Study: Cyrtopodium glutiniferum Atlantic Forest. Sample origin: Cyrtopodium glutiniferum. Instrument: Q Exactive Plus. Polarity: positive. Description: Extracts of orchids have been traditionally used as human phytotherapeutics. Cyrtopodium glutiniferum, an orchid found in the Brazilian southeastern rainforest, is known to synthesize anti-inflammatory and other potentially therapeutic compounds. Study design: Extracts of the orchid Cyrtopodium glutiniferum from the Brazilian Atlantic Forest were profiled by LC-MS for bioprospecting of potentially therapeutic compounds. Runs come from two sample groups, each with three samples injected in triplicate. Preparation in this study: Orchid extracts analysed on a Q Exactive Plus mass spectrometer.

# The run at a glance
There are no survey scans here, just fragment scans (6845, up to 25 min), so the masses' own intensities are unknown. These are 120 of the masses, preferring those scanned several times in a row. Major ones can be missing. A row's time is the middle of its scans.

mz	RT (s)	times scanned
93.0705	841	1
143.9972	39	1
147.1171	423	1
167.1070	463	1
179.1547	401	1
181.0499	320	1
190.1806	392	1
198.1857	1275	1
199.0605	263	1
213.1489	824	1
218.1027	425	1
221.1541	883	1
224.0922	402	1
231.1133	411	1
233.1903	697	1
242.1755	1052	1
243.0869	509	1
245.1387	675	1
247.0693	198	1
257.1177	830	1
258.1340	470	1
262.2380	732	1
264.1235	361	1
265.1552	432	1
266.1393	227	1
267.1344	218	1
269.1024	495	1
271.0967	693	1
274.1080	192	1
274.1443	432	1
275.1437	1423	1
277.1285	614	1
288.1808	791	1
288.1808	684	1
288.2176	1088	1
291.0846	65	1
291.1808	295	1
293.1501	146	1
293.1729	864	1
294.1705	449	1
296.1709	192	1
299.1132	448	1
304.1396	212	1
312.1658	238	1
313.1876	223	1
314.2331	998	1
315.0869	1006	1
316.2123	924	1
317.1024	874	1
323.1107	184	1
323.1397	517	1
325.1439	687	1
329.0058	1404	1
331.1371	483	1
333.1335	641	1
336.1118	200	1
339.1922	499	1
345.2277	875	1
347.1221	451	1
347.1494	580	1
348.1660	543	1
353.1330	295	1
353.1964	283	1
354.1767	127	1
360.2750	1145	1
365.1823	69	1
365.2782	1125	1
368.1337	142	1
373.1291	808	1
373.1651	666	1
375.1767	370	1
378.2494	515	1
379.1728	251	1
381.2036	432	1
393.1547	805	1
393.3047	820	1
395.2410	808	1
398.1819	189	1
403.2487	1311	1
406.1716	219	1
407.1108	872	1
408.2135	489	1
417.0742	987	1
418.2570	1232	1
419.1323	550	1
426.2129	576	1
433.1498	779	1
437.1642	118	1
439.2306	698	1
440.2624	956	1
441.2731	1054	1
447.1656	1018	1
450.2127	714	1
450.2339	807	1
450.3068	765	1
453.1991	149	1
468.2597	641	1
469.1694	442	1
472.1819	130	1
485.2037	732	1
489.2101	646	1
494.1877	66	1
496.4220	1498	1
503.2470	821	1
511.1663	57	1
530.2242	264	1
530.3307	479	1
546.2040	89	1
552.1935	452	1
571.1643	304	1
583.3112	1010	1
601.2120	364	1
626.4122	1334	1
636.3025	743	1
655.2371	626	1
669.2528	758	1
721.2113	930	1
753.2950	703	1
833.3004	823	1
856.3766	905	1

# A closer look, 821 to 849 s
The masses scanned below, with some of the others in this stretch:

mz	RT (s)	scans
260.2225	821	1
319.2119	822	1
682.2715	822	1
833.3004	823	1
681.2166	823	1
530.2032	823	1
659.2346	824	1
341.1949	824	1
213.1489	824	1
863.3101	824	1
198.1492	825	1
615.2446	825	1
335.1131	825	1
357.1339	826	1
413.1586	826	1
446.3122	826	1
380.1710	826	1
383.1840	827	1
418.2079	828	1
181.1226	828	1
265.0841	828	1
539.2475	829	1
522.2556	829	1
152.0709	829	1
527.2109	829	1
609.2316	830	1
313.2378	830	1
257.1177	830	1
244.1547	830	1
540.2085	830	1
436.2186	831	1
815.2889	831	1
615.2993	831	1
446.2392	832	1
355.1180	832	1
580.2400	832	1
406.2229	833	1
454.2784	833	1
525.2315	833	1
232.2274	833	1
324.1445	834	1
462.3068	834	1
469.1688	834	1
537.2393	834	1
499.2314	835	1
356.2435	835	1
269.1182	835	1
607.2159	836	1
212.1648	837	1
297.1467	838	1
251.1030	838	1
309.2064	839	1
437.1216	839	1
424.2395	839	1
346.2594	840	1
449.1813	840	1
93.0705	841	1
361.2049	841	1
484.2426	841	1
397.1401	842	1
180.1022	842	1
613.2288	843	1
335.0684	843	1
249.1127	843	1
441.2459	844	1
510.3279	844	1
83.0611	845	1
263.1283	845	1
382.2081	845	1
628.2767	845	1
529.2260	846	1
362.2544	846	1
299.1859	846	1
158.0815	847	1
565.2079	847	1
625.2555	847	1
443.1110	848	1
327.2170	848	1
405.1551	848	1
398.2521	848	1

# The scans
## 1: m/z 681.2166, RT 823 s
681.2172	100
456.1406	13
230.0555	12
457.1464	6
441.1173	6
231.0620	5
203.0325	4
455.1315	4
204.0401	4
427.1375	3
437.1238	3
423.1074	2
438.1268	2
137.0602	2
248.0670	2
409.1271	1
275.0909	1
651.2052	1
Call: Ion C33H38NaO14+, likely [M+Na]+ of C33H38O14; structure open. Class: Furanoid lignans.
Assigned peaks: 137.0602 C8H9O2+; 203.0325 C9H8NaO4+; 204.0401 C9H9NaO4+•; 230.0555 C11H11NaO4+•; 248.0670 C11H13NaO5+•; 275.0909 C13H16NaO5+; 409.1271 C21H22NaO7+; 423.1074 C21H20NaO8+; 427.1375 C21H24NaO8+; 437.1238 C22H22NaO8+; 441.1173 C21H22NaO9+; 456.1406 C22H25NaO9+•; 681.2172 C33H38NaO14+ precursor

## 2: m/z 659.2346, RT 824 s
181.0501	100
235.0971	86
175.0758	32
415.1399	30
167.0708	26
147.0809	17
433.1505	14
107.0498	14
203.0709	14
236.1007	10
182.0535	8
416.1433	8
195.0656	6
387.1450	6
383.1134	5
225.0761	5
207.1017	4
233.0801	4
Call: Appears at about the same time as scan 1, and the two masses fit one molecule, C33H38O14, as [M+Na]+ there and [M+H]+ here. So this ion is probably C33H39O14+.
Assigned peaks: 107.0498 C7H7O+; 147.0809 C10H11O+; 167.0708 C9H11O3+; 175.0758 C11H11O2+; 181.0501 C9H9O4+; 195.0656 C10H11O4+; 203.0709 C12H11O3+; 207.1017 C12H15O3+; 225.0761 C11H13O5+; 235.0971 C13H15O4+; 383.1134 C21H19O7+; 387.1450 C21H23O7+; 415.1399 C22H23O8+; 433.1505 C22H25O9+

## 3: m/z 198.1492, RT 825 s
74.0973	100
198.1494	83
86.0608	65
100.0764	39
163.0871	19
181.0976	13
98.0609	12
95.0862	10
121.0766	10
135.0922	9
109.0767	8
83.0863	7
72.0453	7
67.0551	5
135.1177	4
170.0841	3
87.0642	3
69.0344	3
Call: Composition C11H20NO2+; not identified further.
Assigned peaks: 67.0551 C5H7+ loss of C6H13NO2; 72.0453 C3H6NO+ loss of C8H14O; 74.0973 C4H12N+ loss of C7H8O2; 83.0863 C6H11+ loss of C5H9NO2; 86.0608 C4H8NO+ loss of C7H12O; 95.0862 C7H11+ loss of C4H9NO2; 98.0609 C5H8NO+ loss of C6H12O; 100.0764 C5H10NO+ loss of C6H10O; 198.1494 C11H20NO2+ precursor

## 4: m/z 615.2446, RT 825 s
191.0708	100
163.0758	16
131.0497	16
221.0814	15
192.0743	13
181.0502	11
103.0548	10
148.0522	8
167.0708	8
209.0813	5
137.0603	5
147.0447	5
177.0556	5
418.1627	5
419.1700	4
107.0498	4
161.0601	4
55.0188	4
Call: Ion C32H39O12+, likely [M+H]+ of C32H38O12; structure open. Class: Furanoid lignans.
Assigned peaks: 103.0548 C8H7+; 107.0498 C7H7O+; 131.0497 C9H7O+; 137.0603 C8H9O2+; 147.0447 C9H7O2+; 163.0758 C10H11O2+; 167.0708 C9H11O3+; 177.0556 C10H9O3+; 181.0502 C9H9O4+; 191.0708 C11H11O3+; 209.0813 C11H13O4+; 221.0814 C12H13O4+
Chance of each structure for C32H38O12 [M+H]+: buddlenol C, COc1cc(C(O)C(CO)Oc2c(OC)cc(C3OCC4C(c5cc(OC)c(O)c(OC)c5)OCC34)cc2OC)ccc1O, p=18%; not listed, p=82%

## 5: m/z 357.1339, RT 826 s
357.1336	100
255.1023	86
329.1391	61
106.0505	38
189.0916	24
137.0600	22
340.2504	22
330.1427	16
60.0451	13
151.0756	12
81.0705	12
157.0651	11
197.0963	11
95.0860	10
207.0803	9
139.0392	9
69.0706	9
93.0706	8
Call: Composition C20H21O6+; not identified further.
Assigned peaks: 69.0706 C5H9+; 81.0705 C6H9+; 93.0706 C7H9+; 95.0860 C7H11+; 137.0600 C8H9O2+; 139.0392 C7H7O3+; 151.0756 C9H11O2+; 157.0651 C11H9O+; 189.0916 C12H13O2+ loss of C8H8O4; 197.0963 C14H13O+ loss of C6H8O5; 255.1023 C16H15O3+ loss of C4H6O3; 329.1391 C19H21O5+ loss of CO; 357.1336 C20H21O6+ precursor
Chance of each structure: Conidendrin, COc1cc(C2c3cc(O)c(OC)cc3CC3C(=O)OCC32)ccc1O as [M+H]+, p=19%; Pluviatilol, COc1cc(C2OCC3C(c4ccc5c(c4)OCO5)OCC23)ccc1O as [M+H]+, p=4%; Nortrachelogenin, COc1cc(CC2COC(=O)C2(O)Cc2ccc(O)c(OC)c2)ccc1O as [M+H-H2O]+, p=3%; not listed, p=74%

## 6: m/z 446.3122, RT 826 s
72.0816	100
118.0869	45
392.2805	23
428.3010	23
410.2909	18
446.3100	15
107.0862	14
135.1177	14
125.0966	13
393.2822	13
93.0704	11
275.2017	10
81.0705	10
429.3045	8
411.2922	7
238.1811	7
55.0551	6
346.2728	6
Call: Ion C23H44NO7+, likely [M+H]+ of C23H43NO7; structure open.
Assigned peaks: 55.0551 C4H7+; 72.0816 C4H10N+; 81.0705 C6H9+; 93.0704 C7H9+; 107.0862 C8H11+; 118.0869 C5H12NO2+; 125.0966 C8H13O+; 135.1177 C10H15+; 238.1811 C14H24NO2+; 392.2805 C23H38NO4+ loss of 3 H2O; 446.3100 C23H44NO7+ precursor

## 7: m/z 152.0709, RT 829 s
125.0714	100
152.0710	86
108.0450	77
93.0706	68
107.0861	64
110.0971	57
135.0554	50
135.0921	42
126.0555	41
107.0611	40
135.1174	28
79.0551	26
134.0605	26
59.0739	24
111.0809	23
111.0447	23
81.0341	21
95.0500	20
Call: Composition C8H10NO2+; not identified further.

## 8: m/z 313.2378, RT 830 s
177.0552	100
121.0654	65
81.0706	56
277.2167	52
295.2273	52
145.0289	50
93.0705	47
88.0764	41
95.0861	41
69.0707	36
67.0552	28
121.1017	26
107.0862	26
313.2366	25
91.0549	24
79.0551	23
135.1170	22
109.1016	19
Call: Composition C18H33O4+; not identified further.
Assigned peaks: 67.0552 C5H7+; 69.0707 C5H9+; 79.0551 C6H7+; 81.0706 C6H9+; 91.0549 C7H7+; 93.0705 C7H9+; 95.0861 C7H11+; 107.0862 C8H11+; 109.1016 C8H13+; 121.0654 C8H9O+; 121.1017 C9H13+ loss of C9H20O4; 135.1170 C10H15+ loss of C8H18O4; 277.2167 C18H29O2+ loss of 2 H2O; 313.2366 C18H33O4+ precursor

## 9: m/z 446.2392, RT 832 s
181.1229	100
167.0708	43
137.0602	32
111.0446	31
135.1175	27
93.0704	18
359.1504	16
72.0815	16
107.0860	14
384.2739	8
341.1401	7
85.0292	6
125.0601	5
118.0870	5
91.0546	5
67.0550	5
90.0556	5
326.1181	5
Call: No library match. Candidate ion formulas, none certain: C21H36NO9+ 0.80. Under C21H36NO9+: assigned product ions: 181.1229 C11H17O2+, 167.0708 C9H11O3+, 137.0602 C8H9O2+, 135.1175 C10H15+, 125.0601 C7H9O2+, 111.0446 C6H7O2+, 107.0860 C8H11+, 93.0704 C7H9+, 91.0546 C7H7+, 85.0292 C4H5O2+, 67.0550 C5H7+.

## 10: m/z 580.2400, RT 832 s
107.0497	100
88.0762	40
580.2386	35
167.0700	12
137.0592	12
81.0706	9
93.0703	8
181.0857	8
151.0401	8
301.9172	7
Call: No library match. No formula scored well. By mass alone: 107.0497 C7H7O+, 93.0703 C7H9+, 88.0762 C4H10NO+, 81.0706 C6H9+.

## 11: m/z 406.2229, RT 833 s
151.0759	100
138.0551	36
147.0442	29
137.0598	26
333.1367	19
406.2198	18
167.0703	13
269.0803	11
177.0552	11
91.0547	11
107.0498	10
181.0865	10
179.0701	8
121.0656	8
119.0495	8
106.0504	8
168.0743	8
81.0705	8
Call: Ion C22H32NO6+, likely [M+H]+ of C22H31NO6; structure open.
Assigned peaks: 81.0705 C6H9+; 91.0547 C7H7+; 106.0504 C3H8NO3+; 107.0498 C7H7O+; 119.0495 C8H7O+; 121.0656 C8H9O+; 137.0598 C8H9O2+; 138.0551 C7H8NO2+; 147.0442 C9H7O2+; 151.0759 C9H11O2+; 167.0703 C9H11O3+; 177.0552 C10H9O3+; 181.0865 C10H13O3+; 406.2198 C22H32NO6+ precursor

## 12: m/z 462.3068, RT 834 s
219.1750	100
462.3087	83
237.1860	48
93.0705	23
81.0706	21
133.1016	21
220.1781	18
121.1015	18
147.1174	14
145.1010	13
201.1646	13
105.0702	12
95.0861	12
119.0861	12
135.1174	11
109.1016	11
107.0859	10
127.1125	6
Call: Best ion formula, uncertain: C23H44NO8+. The call may need more than this one scan.
Assigned peaks: 81.0706 C6H9+; 93.0705 C7H9+; 95.0861 C7H11+; 105.0702 C8H9+; 107.0859 C8H11+; 109.1016 C8H13+; 119.0861 C9H11+; 121.1015 C9H13+; 127.1125 C8H15O+; 133.1016 C10H13+; 135.1174 C10H15+; 145.1010 C11H13+; 147.1174 C11H15+; 201.1646 C15H21+; 219.1750 C15H23O+; 237.1860 C15H25O2+; 462.3087 C23H44NO8+ precursor

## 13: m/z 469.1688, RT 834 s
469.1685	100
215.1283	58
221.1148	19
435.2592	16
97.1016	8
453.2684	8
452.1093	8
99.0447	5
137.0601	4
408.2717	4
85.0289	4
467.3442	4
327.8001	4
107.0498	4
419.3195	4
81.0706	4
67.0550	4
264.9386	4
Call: Best ion formula, uncertain: C20H30NaO11+.
Assigned peaks: 67.0550 C5H7+; 81.0706 C6H9+; 85.0289 C4H5O2+; 97.1016 C7H13+; 99.0447 C5H7O2+; 107.0498 C7H7O+; 137.0601 C8H9O2+; 215.1283 C11H19O4+; 469.1685 C20H30NaO11+ precursor

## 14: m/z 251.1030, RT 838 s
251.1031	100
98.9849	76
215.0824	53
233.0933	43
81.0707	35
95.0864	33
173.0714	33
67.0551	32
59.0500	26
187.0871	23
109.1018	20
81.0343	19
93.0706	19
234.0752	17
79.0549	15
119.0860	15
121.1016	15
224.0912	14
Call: Best ion formula, uncertain: C12H15N2O4+.
Assigned peaks: 59.0500 C3H7O+ loss of C9H8N2O3; 67.0551 C5H7+ loss of C7H8N2O4; 79.0549 C6H7+ loss of C6H8N2O4; 81.0343 C5H5O+ loss of C7H10N2O3; 81.0707 C6H9+ loss of C6H6N2O4; 93.0706 C7H9+ loss of C5H6N2O4; 95.0864 C7H11+ loss of C5H4N2O4; 109.1018 C8H13+ loss of C4H2N2O4; 119.0860 C9H11+ loss of C3H4N2O4; 121.1016 C9H13+ loss of C3H2N2O4; 173.0714 C10H9N2O+ loss of C2H6O3; 187.0871 C11H11N2O+ loss of CH2O2 + H2O; 215.0824 C12H11N2O2+ loss of 2 H2O; 233.0933 C12H13N2O3+ loss of H2O; 251.1031 C12H15N2O4+ precursor
Chance of each structure for C12H14N2O4 [M+H]+: 2-(furan-2-yl)-5-(2S,3S,4-trihydroxybutyl)pyrazine, OCC(O)C(O)Cc1cnc(-c2ccco2)cn1, p=10%; 2-(furan-2-yl)-6-(2S,3S,4-trihydroxybutyl)pyrazine, OCC(O)C(O)Cc1cncc(-c2ccco2)n1, p=10%; not listed, p=80%

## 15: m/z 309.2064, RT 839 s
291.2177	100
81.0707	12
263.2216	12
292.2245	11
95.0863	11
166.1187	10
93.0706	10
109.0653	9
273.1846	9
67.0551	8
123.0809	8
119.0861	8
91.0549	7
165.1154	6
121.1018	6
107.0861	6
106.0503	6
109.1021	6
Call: Composition C18H29O4+; not identified further.

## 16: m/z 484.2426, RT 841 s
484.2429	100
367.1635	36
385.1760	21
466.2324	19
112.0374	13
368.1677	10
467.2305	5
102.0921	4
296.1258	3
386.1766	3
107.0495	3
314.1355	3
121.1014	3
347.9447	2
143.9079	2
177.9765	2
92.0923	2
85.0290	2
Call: Best ion formula, uncertain: C24H35N3NaO6+.
Assigned peaks: 85.0290 C4H5O2+; 102.0921 C5H12NO+; 107.0495 C7H7O+; 112.0374 C3H7NNaO2+; 121.1014 C9H13+; 296.1258 C13H18N3O5+ loss of C11H17NaO; 314.1355 C13H20N3O6+ loss of C11H15Na; 385.1760 C19H26N2NaO5+ loss of C5H9NO; 466.2324 C24H33N3NaO5+ loss of H2O; 484.2429 C24H35N3NaO6+ precursor

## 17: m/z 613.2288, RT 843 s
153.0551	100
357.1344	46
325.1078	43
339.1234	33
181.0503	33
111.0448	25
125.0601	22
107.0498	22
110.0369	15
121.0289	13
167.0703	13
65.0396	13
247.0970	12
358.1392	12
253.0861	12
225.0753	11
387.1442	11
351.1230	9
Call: Ion C32H37O12+, likely [M+H]+ of C32H36O12; structure open.
Assigned peaks: 65.0396 C5H5+; 107.0498 C7H7O+; 110.0369 C6H6O2+•; 111.0448 C6H7O2+; 121.0289 C7H5O2+; 125.0601 C7H9O2+; 153.0551 C8H9O3+; 167.0703 C9H11O3+; 181.0503 C9H9O4+; 247.0970 C14H15O4+; 325.1078 C19H17O5+; 339.1234 C20H19O5+; 357.1344 C20H21O6+
Chance of each structure for C32H36O12 [M+H]+: COc1cc(C(=O)C(CO)Oc2c(OC)cc(C3Oc4c(OC)cc(C=CCO)cc4C3CO)cc2OC)cc(OC)c1O (in silico), p=15%; not listed, p=85%

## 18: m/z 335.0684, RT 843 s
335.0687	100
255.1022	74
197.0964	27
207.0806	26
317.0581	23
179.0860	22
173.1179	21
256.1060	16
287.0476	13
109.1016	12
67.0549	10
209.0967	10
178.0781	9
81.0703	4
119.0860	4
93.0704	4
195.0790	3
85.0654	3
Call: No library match. No formula scored well. Mass differences fit H2O to 317.0581, HPO3 to 255.1022. By mass alone: 119.0860 C9H11+, 109.1016 C8H13+, 93.0704 C7H9+, 81.0703 C6H9+, 67.0549 C5H7+.

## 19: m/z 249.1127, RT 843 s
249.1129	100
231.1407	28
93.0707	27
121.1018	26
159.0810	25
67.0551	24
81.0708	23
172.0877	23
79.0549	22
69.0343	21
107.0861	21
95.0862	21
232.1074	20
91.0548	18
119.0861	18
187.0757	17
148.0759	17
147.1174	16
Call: Composition C14H17O4+; not identified further.
Assigned peaks: 67.0551 C5H7+ loss of C9H10O4; 69.0343 C4H5O+ loss of C10H12O3; 79.0549 C6H7+ loss of C8H10O4; 81.0708 C6H9+ loss of C8H8O4; 91.0548 C7H7+ loss of C7H10O4; 93.0707 C7H9+ loss of C7H8O4; 95.0862 C7H11+ loss of C7H6O4; 107.0861 C8H11+ loss of C6H6O4; 119.0861 C9H11+ loss of C5H6O4; 121.1018 C9H13+ loss of C5H4O4; 147.1174 C11H15+ loss of C3H2O4; 159.0810 C11H11O+ loss of C3H6O3; 187.0757 C12H11O2+ loss of C2H6O2; 249.1129 C14H17O4+ precursor

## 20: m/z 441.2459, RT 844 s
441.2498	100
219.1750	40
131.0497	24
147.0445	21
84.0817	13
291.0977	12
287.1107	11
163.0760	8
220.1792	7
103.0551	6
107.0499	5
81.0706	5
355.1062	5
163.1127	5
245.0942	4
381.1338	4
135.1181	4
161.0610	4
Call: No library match. No formula scored well. By mass alone: 163.1127 C11H15O+, 107.0499 C7H7O+, 103.0551 C8H7+, 84.0817 C5H10N+, 81.0706 C6H9+. Commonly read as 84.0817 (lysine or pipecolate immonium), though other structures fit.

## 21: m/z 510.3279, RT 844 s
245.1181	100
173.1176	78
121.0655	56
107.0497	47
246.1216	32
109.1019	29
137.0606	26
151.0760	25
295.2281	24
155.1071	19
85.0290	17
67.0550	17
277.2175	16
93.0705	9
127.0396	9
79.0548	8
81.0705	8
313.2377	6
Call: Ion C24H48NO10+, likely [M+NH4]+ of C24H44O10; structure open. This scan alone may not settle the call.
Assigned peaks: 67.0550 C5H7+; 79.0548 C6H7+; 81.0705 C6H9+; 85.0290 C4H5O2+; 93.0705 C7H9+; 107.0497 C7H7O+; 109.1019 C8H13+; 121.0655 C8H9O+; 127.0396 C6H7O3+; 137.0606 C8H9O2+; 151.0760 C9H11O2+; 155.1071 C9H15O2+; 173.1176 C9H17O3+; 245.1181 C15H17O3+; 277.2175 C18H29O2+

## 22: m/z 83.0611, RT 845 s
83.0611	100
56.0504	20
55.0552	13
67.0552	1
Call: Best ion formula, uncertain: C4H7N2+.
Assigned peaks: 56.0504 C3H6N+ loss of HCN; 83.0611 C4H7N2+ precursor
Chance of each structure for C4H6N2 [M+H]+: Fomepizole, Cc1cn[nH]c1, p=9%; 4-methylimidazole, Cc1cnc[nH]1, p=7%; 1-Methylimidazole, Cn1ccnc1, p=5%; 2-Methylimidazole, Cc1ncc[nH]1, p=4%; not listed, p=75%

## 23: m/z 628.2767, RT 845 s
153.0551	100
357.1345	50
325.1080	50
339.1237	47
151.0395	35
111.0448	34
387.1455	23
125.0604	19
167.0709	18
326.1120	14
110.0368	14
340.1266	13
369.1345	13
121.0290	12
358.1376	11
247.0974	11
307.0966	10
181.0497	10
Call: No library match. No formula scored well. By mass alone: 153.0551 C8H9O3+, 151.0395 C8H7O3+, 125.0604 C7H9O2+, 111.0448 C6H7O2+.

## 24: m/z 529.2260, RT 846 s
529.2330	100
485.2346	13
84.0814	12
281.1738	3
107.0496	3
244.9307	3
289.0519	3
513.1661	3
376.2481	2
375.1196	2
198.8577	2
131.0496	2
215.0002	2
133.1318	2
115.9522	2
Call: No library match. No formula scored well. By mass alone: 107.0496 C7H7O+, 84.0814 C5H10N+. Commonly read as 84.0814 (lysine or pipecolate immonium), though other structures fit.

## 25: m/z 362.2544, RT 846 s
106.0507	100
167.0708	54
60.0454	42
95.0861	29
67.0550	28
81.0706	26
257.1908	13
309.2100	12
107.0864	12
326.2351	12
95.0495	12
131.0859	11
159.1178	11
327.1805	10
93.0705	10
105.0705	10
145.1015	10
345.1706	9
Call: Best ion formula, uncertain: C18H36NO6+. This ion alone may not settle the call.
Assigned peaks: 67.0550 C5H7+; 81.0706 C6H9+; 93.0705 C7H9+; 95.0495 C6H7O+; 95.0861 C7H11+; 105.0705 C8H9+; 107.0864 C8H11+; 131.0859 C10H11+; 145.1015 C11H13+; 159.1178 C12H15+; 167.0708 C9H11O3+; 326.2351 C18H32NO4+ loss of 2 H2O

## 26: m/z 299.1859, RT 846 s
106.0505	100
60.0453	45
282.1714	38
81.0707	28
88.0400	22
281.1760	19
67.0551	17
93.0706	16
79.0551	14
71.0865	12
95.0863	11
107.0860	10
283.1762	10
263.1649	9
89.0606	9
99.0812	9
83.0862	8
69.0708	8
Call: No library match. No formula scored well. Mass differences fit H2O to 281.1760. By mass alone: 107.0860 C8H11+, 106.0505 C3H8NO3+, 99.0812 C6H11O+, 95.0863 C7H11+, 93.0706 C7H9+, 89.0606 C4H9O2+, 88.0400 C3H6NO2+, 83.0862 C6H11+, 81.0707 C6H9+, 79.0551 C6H7+.

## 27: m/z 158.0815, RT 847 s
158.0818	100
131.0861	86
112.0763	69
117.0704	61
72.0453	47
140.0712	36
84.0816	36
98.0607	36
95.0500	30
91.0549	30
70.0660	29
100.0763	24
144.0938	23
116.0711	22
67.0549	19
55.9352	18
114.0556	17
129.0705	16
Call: Ion C7H12NO3+, likely [M+H]+ of C7H11NO3; structure open.
Assigned peaks: 67.0549 C5H7+ loss of C2H5NO3; 70.0660 C4H8N+ loss of C3H4O3; 72.0453 C3H6NO+ loss of C4H6O2; 84.0816 C5H10N+ loss of C2H2O3; 95.0500 C6H7O+ loss of CH5NO2; 98.0607 C5H8NO+ loss of C2H4O2; 100.0763 C5H10NO+ loss of C2H2O2; 112.0763 C6H10NO+ loss of CH2O2; 114.0556 C5H8NO2+ loss of C2H4O; 116.0711 C5H10NO2+ loss of C2H2O; 140.0712 C7H10NO2+ loss of H2O; 158.0818 C7H12NO3+ precursor

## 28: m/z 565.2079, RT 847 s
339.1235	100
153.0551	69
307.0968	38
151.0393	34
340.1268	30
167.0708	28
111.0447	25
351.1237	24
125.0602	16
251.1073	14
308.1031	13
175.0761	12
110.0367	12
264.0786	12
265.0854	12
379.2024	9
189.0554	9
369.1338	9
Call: Best ion formula, uncertain: C31H33O10+.
Assigned peaks: 110.0367 C6H6O2+•; 111.0447 C6H7O2+; 125.0602 C7H9O2+; 151.0393 C8H7O3+; 153.0551 C8H9O3+; 167.0708 C9H11O3+; 175.0761 C11H11O2+; 189.0554 C11H9O3+; 251.1073 C17H15O2+; 264.0786 C17H12O3+•; 339.1235 C20H19O5+; 351.1237 C21H19O5+

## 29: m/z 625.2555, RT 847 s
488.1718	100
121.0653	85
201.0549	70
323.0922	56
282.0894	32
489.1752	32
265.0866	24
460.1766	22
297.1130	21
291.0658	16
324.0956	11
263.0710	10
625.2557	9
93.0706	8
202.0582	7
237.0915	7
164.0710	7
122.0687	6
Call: Tentatively Cannabisin D, COc1cc(C2c3cc(O)c(OC)cc3C=C(C(=O)NCCc3ccc(O)cc3)C2C(=O)NCCc2ccc(O)cc2)ccc1O or a related isomer (C36H36N2O8, [M+H]+).
Assigned peaks: 93.0706 C7H9+; 121.0653 C8H9O+; 164.0710 C9H10NO2+; 201.0549 C12H9O3+; 237.0915 C16H13O2+; 263.0710 C17H11O3+; 265.0866 C17H13O3+; 282.0894 C17H14O4+•; 291.0658 C18H11O4+; 297.1130 C18H17O4+; 323.0922 C19H15O5+; 460.1766 C27H26NO6+ loss of C9H11NO2; 488.1718 C28H26NO7+ loss of C8H11NO; 625.2557 C36H37N2O8+ precursor
Chance of each structure for C36H36N2O8 [M+H]+: Cannabisin D, COc1cc(C2c3cc(O)c(OC)cc3C=C(C(=O)NCCc3ccc(O)cc3)C2C(=O)NCCc2ccc(O)cc2)ccc1O, p=32%; COc1cc(C2c3cc(O)c(OC)cc3C(=CC(=O)NCCc3ccc(O)cc3)C2C(=O)NCCc2ccc(O)cc2)ccc1O, p=8%; Grossamide or its isomer, COc1cc(C2Oc3c(OC)cc(C=CC(=O)NCCc4ccc(O)cc4)cc3C2C(=O)NCCc2ccc(O)cc2)ccc1O, p=6%; Heliotropamide, COc1cc(C=C2C(=O)N(CCc3ccc(O)cc3)C(c3ccc(O)c(OC)c3)C2C(=O)NCCc2ccc(O)cc2)ccc1O, p=3%; COc1cc(C=C(C(=O)NCCc2ccc(O)cc2)C(=Cc2ccc(O)c(OC)c2)C(=O)NCCc2ccc(O)cc2)ccc1O, p=3%; not listed, p=48%

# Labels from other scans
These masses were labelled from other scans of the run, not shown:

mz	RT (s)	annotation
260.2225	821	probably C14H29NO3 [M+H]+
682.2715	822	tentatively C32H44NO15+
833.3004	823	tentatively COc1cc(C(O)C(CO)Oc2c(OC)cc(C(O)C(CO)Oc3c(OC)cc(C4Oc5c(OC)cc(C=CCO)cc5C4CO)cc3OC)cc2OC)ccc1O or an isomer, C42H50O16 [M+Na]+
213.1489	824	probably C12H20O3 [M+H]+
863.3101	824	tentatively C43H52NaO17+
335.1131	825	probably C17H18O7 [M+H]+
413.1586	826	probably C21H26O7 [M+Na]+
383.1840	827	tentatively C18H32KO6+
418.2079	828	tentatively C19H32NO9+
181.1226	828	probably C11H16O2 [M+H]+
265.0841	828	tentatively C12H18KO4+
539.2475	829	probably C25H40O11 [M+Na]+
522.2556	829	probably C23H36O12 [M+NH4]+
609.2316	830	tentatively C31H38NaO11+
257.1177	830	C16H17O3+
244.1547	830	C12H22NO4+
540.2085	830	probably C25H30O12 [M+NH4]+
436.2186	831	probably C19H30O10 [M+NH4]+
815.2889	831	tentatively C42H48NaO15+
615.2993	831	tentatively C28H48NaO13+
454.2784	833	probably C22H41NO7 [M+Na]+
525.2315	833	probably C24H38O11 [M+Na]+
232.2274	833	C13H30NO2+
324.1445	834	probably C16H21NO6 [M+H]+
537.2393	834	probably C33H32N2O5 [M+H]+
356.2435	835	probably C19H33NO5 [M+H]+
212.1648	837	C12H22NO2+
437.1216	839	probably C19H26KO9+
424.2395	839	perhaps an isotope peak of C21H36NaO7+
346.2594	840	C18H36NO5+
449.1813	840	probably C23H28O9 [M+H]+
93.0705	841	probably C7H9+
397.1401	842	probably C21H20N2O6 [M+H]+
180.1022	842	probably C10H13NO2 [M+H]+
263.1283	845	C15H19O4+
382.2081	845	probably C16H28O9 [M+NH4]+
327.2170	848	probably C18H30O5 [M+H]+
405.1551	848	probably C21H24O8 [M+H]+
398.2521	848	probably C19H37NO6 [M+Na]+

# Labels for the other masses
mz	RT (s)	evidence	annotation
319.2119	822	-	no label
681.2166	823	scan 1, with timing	probably [M+Na]+ of the molecule that gives 659.2346 (C33H38O14)
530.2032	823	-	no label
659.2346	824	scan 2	probably C33H38O14 [M+H]+
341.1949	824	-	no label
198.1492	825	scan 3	C11H20NO2+
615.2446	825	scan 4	probably C32H38O12 [M+H]+
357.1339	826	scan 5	C20H21O6+
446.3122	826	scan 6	probably C23H43NO7 [M+H]+
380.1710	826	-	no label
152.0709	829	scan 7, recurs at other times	probably C8H10NO2+ (perhaps background, or a peak's tail)
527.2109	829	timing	probably [M+Na]+ of the molecule that gives 522.2556 (C23H36O12)
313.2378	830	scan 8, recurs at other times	C18H33O4+ (perhaps background, or a peak's tail)
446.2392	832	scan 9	no label
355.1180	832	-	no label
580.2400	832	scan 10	no label
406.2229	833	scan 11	probably C22H31NO6 [M+H]+
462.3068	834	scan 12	tentatively C23H44NO8+
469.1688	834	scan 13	tentatively C20H30NaO11+
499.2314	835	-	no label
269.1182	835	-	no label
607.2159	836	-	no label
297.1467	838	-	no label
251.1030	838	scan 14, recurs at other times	tentatively C12H15N2O4+ (perhaps background, or a peak's tail)
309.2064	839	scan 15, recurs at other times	probably C18H29O4+ (perhaps background, or a peak's tail)
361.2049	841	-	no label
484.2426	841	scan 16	tentatively C24H35N3NaO6+
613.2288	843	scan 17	probably C32H36O12 [M+H]+
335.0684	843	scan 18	no label
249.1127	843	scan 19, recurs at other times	C14H17O4+ (perhaps background, or a peak's tail)
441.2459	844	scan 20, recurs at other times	no label (perhaps background, or a peak's tail)
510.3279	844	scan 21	probably C24H44O10 [M+NH4]+
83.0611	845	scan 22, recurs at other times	tentatively C4H7N2+ (perhaps background, or a peak's tail)
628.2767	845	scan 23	no label
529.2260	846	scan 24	no label
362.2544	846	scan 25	tentatively C18H36NO6+
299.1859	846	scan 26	no label
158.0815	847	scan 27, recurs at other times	probably C7H11NO3 [M+H]+ (perhaps background, or a peak's tail)
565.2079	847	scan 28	tentatively C31H33O10+
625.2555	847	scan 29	tentatively Cannabisin D or an isomer, C36H36N2O8 [M+H]+
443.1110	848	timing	probably [M+K]+ of the molecule that gives 405.1551 (C21H24O8)

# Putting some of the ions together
- At 824 s, 2 masses probably come from one molecule, C33H38O14: 659.2346 [M+H]+ and 681.2166 [M+Na]+.
- At 829 s, 2 masses probably come from one molecule, C23H36O12: 522.2556 [M+NH4]+ and 527.2109 [M+Na]+.
- At 848 s, 2 masses probably come from one molecule, C21H24O8: 405.1551 [M+H]+ and 443.1110 [M+K]+.